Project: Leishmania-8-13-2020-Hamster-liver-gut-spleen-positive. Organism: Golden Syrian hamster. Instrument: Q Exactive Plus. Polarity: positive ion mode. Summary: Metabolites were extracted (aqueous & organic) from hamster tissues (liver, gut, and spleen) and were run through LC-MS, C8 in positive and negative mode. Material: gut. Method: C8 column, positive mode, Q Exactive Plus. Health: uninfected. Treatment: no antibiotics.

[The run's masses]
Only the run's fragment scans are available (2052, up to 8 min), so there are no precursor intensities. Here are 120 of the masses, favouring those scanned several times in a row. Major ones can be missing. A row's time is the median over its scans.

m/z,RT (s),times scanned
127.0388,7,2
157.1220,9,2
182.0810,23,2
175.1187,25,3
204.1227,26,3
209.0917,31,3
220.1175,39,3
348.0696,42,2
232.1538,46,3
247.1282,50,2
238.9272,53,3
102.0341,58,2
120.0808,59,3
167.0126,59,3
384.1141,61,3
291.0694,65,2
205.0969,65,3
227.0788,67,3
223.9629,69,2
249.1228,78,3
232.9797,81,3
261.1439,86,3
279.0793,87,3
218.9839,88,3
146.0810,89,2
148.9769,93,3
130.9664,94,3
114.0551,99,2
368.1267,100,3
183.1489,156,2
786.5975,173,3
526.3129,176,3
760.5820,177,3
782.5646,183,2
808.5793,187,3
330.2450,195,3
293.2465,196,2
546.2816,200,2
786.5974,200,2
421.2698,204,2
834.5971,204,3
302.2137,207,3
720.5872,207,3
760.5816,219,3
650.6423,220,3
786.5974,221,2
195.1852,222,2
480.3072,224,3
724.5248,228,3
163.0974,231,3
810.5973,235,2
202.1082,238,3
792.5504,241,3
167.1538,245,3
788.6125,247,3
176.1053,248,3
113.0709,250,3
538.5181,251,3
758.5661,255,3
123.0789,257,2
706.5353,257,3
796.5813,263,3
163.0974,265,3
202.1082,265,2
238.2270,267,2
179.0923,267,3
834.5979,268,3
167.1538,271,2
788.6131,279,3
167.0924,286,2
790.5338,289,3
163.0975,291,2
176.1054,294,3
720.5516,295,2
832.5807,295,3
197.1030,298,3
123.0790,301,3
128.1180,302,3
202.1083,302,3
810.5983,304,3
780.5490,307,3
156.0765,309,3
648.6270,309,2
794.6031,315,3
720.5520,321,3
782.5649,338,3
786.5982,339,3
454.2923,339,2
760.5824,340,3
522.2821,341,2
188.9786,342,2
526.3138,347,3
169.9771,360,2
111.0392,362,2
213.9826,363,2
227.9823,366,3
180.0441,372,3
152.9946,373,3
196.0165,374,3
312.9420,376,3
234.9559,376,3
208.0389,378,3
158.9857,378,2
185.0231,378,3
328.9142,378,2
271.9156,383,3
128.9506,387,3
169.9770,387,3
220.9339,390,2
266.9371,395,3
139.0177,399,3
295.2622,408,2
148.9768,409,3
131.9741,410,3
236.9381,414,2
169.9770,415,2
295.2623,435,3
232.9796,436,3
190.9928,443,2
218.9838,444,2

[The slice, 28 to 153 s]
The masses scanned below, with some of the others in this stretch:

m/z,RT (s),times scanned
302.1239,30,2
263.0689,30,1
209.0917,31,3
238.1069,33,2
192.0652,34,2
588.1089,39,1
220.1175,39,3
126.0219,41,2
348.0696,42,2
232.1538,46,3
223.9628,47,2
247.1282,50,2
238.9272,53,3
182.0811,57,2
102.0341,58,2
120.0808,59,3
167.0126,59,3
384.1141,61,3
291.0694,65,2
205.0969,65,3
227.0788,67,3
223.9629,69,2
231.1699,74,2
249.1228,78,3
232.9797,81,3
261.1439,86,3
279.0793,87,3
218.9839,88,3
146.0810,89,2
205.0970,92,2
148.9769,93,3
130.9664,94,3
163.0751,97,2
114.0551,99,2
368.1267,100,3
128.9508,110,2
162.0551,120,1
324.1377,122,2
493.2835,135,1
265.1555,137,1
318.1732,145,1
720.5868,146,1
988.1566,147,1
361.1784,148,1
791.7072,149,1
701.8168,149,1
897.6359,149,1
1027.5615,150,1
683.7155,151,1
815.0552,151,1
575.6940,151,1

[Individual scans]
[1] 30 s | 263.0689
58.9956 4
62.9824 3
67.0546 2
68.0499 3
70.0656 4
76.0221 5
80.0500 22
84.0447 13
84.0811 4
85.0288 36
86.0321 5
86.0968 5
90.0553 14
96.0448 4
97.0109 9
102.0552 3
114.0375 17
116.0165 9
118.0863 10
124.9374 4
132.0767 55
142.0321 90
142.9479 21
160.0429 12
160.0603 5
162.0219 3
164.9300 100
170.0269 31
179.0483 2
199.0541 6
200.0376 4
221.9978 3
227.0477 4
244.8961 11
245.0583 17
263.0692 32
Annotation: By mass alone: 118.0863 C5H12NO2+, 90.0553 C3H8NO2+, 85.0288 C4H5O2+, 84.0447 C4H6NO+, 80.0500 C5H6N+. No confident formula. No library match.

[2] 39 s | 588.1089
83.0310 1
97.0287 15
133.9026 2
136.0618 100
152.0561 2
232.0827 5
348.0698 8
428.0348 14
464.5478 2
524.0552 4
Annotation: [M+H]+ of C17H27N5O14P2; probably CCOC1OC(COP(=O)(O)OP(=O)(O)OCC2OC(n3cnc4c(N)ncnc43)C(O)C2O)C(O)C1O or a near isomer. (p = 0.70) Likely class: Purine nucleotides.

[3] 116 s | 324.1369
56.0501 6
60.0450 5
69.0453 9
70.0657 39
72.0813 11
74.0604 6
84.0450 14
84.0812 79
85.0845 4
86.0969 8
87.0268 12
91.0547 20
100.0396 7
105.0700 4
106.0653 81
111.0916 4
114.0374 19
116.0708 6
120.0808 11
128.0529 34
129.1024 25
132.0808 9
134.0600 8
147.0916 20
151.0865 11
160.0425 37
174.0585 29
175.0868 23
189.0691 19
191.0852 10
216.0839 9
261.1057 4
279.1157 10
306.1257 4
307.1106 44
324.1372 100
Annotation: [M+H]+ of C15H21N3O3S; best candidate, uncertain: CC1(C)SC(CNC(=O)C(N)c2ccccc2)NC1C(=O)O. (p = 0.67). Likely class: Carboxylic acids and derivatives.
Candidates for C15H21N3O3S [M+H]+, with the chance of each:
- CC1(C)SC(CNC(=O)C(N)c2ccccc2)NC1C(=O)O, p=67%
- CC1(C)SC(C(N)C(=O)NCc2ccccc2)NC1C(=O)O, p=4%
- none of these, p=29%

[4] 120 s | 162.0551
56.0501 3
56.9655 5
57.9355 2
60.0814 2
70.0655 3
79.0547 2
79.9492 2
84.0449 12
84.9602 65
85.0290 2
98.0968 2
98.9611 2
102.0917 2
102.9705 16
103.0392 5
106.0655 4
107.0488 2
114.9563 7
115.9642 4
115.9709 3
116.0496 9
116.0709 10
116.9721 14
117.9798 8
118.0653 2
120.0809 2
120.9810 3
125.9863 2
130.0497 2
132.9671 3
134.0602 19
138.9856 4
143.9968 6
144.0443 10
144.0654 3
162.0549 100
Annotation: Mass differences fit H2O to 144.0443, CO to 134.0602, CH2O2 to 116.0496. By mass alone: 116.0496 C8H6N+, 106.0655 C7H8N+, 84.0449 C4H6NO+, 56.0501 C3H6N+. Possible markers: 84.0449 (glutamate or glutamine fragment). No confident formula. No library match.

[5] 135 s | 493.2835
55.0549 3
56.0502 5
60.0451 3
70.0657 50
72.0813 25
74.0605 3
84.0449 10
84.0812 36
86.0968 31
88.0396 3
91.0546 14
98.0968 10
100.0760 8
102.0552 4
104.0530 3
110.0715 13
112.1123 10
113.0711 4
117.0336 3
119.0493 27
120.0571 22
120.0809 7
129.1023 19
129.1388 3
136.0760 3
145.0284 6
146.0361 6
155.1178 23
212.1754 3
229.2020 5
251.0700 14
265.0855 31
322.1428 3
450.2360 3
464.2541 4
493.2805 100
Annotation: By mass alone: 91.0546 C7H7+, 86.0968 C5H12N+, 84.0812 C5H10N+, 72.0813 C4H10N+, 70.0657 C4H8N+. Possible markers: 91.0546 (benzyl or tropylium), 86.0968 (leucine or isoleucine immonium), 84.0812 (lysine or pipecolate immonium). No confident formula. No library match.

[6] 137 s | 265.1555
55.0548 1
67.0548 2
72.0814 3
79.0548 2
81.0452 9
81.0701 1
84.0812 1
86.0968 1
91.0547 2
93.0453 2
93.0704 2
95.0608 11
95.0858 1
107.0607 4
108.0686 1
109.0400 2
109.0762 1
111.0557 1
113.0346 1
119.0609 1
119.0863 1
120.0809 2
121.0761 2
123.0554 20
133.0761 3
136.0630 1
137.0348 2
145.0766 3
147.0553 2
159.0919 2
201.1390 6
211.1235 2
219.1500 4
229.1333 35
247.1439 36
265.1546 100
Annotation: Likely formula C14H20N2O3 ([M+H]+, ion C14H21N2O3+). (p = 0.77)

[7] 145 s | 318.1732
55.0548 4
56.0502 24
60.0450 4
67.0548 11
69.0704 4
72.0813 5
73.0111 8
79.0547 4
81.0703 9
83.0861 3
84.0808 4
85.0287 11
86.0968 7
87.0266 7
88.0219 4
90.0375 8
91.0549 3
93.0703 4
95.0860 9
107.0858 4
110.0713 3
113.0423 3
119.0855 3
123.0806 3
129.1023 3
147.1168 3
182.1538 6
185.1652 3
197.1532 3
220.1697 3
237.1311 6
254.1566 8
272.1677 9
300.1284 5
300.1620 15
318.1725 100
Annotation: Tentative composition C15H28NO4S+. (p = 0.80)

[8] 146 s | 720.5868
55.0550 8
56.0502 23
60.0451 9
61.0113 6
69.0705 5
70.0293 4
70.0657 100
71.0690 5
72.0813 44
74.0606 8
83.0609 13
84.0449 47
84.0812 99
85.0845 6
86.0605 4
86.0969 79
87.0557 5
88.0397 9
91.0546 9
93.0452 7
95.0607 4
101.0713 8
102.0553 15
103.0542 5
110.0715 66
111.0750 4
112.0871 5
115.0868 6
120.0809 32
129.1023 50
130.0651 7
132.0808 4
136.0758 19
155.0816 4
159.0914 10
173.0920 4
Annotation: By mass alone: 110.0715 C5H8N3+, 86.0969 C5H12N+, 84.0812 C5H10N+, 84.0449 C4H6NO+, 70.0657 C4H8N+. Possible markers: 110.0715 (histidine immonium), 86.0969 (leucine or isoleucine immonium), 84.0812 (lysine or pipecolate immonium). Tentative formulas, best first: C42H78N3O6+ 0.12. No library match.

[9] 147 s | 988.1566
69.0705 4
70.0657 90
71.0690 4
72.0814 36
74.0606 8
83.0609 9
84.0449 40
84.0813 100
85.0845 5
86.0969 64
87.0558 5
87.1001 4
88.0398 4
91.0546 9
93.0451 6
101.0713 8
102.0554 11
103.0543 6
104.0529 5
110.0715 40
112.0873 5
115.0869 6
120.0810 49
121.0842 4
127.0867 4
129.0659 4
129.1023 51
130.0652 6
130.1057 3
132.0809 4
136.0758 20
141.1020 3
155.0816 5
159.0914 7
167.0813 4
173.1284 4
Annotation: By mass alone: 120.0810 C8H10N+, 86.0969 C5H12N+, 84.0813 C5H10N+, 84.0449 C4H6NO+, 70.0657 C4H8N+. Possible markers: 120.0810 (phenylalanine immonium), 86.0969 (leucine or isoleucine immonium), 84.0813 (lysine or pipecolate immonium). No confident formula. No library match.

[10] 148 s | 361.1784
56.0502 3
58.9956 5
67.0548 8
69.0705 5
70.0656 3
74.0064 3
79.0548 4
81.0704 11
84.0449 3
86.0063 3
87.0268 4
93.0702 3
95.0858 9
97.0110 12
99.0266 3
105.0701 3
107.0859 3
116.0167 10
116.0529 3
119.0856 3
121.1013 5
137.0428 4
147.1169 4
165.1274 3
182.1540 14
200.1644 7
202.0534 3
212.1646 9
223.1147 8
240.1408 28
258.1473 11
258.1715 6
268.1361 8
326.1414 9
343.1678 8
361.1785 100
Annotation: By mass alone: 121.1013 C9H13+, 95.0858 C7H11+, 81.0704 C6H9+, 69.0705 C5H9+, 67.0548 C5H7+. No confident formula. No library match.

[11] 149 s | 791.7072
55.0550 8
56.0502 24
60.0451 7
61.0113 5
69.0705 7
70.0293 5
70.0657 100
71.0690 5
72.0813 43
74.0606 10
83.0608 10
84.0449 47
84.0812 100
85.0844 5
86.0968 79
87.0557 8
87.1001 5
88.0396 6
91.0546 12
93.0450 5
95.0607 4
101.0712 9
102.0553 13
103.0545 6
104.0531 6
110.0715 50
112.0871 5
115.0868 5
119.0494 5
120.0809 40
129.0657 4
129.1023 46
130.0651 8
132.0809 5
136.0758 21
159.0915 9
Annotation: By mass alone: 110.0715 C5H8N3+, 86.0968 C5H12N+, 84.0812 C5H10N+, 84.0449 C4H6NO+, 70.0657 C4H8N+. Possible markers: 110.0715 (histidine immonium), 86.0968 (leucine or isoleucine immonium), 84.0812 (lysine or pipecolate immonium). No confident formula. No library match.

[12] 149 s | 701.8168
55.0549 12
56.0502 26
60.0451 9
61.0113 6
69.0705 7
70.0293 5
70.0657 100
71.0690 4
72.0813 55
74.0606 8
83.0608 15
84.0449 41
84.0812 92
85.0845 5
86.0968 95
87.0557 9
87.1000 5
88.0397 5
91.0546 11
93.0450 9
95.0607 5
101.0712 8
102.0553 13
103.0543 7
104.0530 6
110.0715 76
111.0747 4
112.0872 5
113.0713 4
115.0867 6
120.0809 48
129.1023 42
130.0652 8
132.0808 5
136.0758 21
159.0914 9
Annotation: By mass alone: 110.0715 C5H8N3+, 86.0968 C5H12N+, 84.0812 C5H10N+, 72.0813 C4H10N+, 70.0657 C4H8N+. Possible markers: 110.0715 (histidine immonium), 86.0968 (leucine or isoleucine immonium), 84.0812 (lysine or pipecolate immonium). No confident formula. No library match.

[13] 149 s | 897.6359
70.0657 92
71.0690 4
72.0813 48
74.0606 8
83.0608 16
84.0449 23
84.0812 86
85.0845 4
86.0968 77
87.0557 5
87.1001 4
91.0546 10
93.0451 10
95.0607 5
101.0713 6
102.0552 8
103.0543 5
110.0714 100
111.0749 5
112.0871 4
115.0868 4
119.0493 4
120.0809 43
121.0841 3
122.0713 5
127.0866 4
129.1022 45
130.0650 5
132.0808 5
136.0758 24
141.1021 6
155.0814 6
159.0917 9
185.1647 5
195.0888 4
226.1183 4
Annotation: By mass alone: 110.0714 C5H8N3+, 86.0968 C5H12N+, 84.0812 C5H10N+, 72.0813 C4H10N+, 70.0657 C4H8N+. Possible markers: 110.0714 (histidine immonium), 86.0968 (leucine or isoleucine immonium), 84.0812 (lysine or pipecolate immonium). No confident formula. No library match.

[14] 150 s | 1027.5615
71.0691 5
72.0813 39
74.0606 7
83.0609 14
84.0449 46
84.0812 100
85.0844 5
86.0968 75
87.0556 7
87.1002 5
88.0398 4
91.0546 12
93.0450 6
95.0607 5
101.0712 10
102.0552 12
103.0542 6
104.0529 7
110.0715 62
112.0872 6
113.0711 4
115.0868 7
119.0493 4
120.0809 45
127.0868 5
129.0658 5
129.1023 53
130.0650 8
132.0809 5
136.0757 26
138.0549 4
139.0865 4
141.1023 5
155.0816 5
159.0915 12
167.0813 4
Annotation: Tentative composition C52H87N2O14S2+. This ion alone may not settle the call. (p = 0.78)

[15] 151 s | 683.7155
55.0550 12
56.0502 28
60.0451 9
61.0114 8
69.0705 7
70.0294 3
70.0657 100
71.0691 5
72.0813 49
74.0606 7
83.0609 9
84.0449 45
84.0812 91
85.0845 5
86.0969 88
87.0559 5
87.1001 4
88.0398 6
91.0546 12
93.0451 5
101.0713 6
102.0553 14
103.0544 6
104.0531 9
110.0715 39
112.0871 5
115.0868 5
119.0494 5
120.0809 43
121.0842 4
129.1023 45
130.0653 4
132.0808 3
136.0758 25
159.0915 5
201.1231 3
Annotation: By mass alone: 86.0969 C5H12N+, 84.0812 C5H10N+, 84.0449 C4H6NO+, 72.0813 C4H10N+, 70.0657 C4H8N+. Possible markers: 86.0969 (leucine or isoleucine immonium), 84.0812 (lysine or pipecolate immonium), 84.0449 (glutamate or glutamine fragment). Tentative formulas, best first: C47H91N2+ 0.21. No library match.

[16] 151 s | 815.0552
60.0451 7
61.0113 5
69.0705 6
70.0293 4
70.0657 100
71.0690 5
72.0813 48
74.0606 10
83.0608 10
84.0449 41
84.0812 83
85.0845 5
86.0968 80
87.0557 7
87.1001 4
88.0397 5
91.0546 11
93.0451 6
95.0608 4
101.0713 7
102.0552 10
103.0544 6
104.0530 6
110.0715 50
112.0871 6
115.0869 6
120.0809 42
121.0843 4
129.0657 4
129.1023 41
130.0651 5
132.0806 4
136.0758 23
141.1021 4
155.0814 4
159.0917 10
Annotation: By mass alone: 110.0715 C5H8N3+, 86.0968 C5H12N+, 84.0812 C5H10N+, 72.0813 C4H10N+, 70.0657 C4H8N+. Possible markers: 110.0715 (histidine immonium), 86.0968 (leucine or isoleucine immonium), 84.0812 (lysine or pipecolate immonium). No confident formula. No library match.

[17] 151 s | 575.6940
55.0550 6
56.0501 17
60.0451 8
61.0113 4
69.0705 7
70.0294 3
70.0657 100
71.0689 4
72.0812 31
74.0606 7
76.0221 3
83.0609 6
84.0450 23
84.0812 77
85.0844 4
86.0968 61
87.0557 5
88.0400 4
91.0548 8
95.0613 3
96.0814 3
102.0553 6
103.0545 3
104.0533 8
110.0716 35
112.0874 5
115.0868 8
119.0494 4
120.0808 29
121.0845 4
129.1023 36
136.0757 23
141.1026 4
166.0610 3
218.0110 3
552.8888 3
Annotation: By mass alone: 110.0716 C5H8N3+, 86.0968 C5H12N+, 84.0812 C5H10N+, 72.0812 C4H10N+, 70.0657 C4H8N+. Possible markers: 110.0716 (histidine immonium), 86.0968 (leucine or isoleucine immonium), 84.0812 (lysine or pipecolate immonium). No confident formula. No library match.

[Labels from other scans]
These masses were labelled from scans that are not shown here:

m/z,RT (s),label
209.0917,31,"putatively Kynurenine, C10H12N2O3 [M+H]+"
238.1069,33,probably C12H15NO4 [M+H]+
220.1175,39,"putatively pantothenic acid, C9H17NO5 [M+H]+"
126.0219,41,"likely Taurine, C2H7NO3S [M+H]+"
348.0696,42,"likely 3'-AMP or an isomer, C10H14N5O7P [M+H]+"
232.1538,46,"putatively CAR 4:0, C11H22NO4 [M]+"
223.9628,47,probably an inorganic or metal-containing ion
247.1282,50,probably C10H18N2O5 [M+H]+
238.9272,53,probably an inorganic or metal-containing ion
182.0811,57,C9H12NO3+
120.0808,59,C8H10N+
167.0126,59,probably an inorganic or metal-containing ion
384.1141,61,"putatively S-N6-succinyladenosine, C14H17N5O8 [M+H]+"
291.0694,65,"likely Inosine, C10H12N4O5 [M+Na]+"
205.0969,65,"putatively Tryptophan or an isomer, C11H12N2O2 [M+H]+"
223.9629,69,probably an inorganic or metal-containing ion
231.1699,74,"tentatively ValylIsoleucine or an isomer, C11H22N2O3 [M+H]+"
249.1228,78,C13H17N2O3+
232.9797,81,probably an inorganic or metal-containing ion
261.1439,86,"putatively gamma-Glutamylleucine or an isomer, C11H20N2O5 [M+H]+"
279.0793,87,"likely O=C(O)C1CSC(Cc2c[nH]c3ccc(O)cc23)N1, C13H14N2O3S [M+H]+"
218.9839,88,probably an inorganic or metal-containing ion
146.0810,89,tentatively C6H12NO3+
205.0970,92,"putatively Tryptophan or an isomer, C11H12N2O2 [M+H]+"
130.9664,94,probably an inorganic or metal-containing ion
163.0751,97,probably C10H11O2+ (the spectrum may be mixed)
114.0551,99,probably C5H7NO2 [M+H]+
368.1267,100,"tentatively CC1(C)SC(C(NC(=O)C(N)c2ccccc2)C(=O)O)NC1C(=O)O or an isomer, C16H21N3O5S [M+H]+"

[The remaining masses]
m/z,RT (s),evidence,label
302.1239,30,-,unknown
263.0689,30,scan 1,unknown
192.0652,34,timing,probably [M+H-NH3]+ of the molecule that gives 209.0917 (putatively Kynurenine)
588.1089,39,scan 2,"likely CCOC1OC(COP(=O)(O)OP(=O)(O)OCC2OC(n3cnc4c(N)ncnc43)C(O)C2O)C(O)C1O or an isomer, C17H27N5O14P2 [M+H]+"
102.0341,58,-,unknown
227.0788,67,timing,probably [M+Na]+ of the molecule that gives 205.0969 (putatively Tryptophan or an isomer)
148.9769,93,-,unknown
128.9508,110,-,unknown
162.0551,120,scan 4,unknown
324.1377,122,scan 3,"tentatively CC1(C)SC(CNC(=O)C(N)c2ccccc2)NC1C(=O)O, C15H21N3O3S [M+H]+"
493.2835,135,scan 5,unknown
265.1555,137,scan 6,probably C14H20N2O3 [M+H]+
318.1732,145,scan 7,tentatively C15H28NO4S+
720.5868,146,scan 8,unknown
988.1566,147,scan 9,unknown
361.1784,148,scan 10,unknown
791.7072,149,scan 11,unknown
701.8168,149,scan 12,unknown
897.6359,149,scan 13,unknown
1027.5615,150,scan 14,tentatively C52H87N2O14S2+
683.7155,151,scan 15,unknown
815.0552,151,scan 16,unknown
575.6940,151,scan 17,unknown

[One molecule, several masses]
- At 31 s, 2 masses probably come from one molecule, putatively Kynurenine (C10H12N2O3): 209.0917 [M+H]+ and 192.0652 [M+H-NH3]+.
- At 65 s, 2 masses probably come from one molecule, putatively Tryptophan or an isomer (C11H12N2O2): 205.0969 [M+H]+ and 227.0788 [M+Na]+.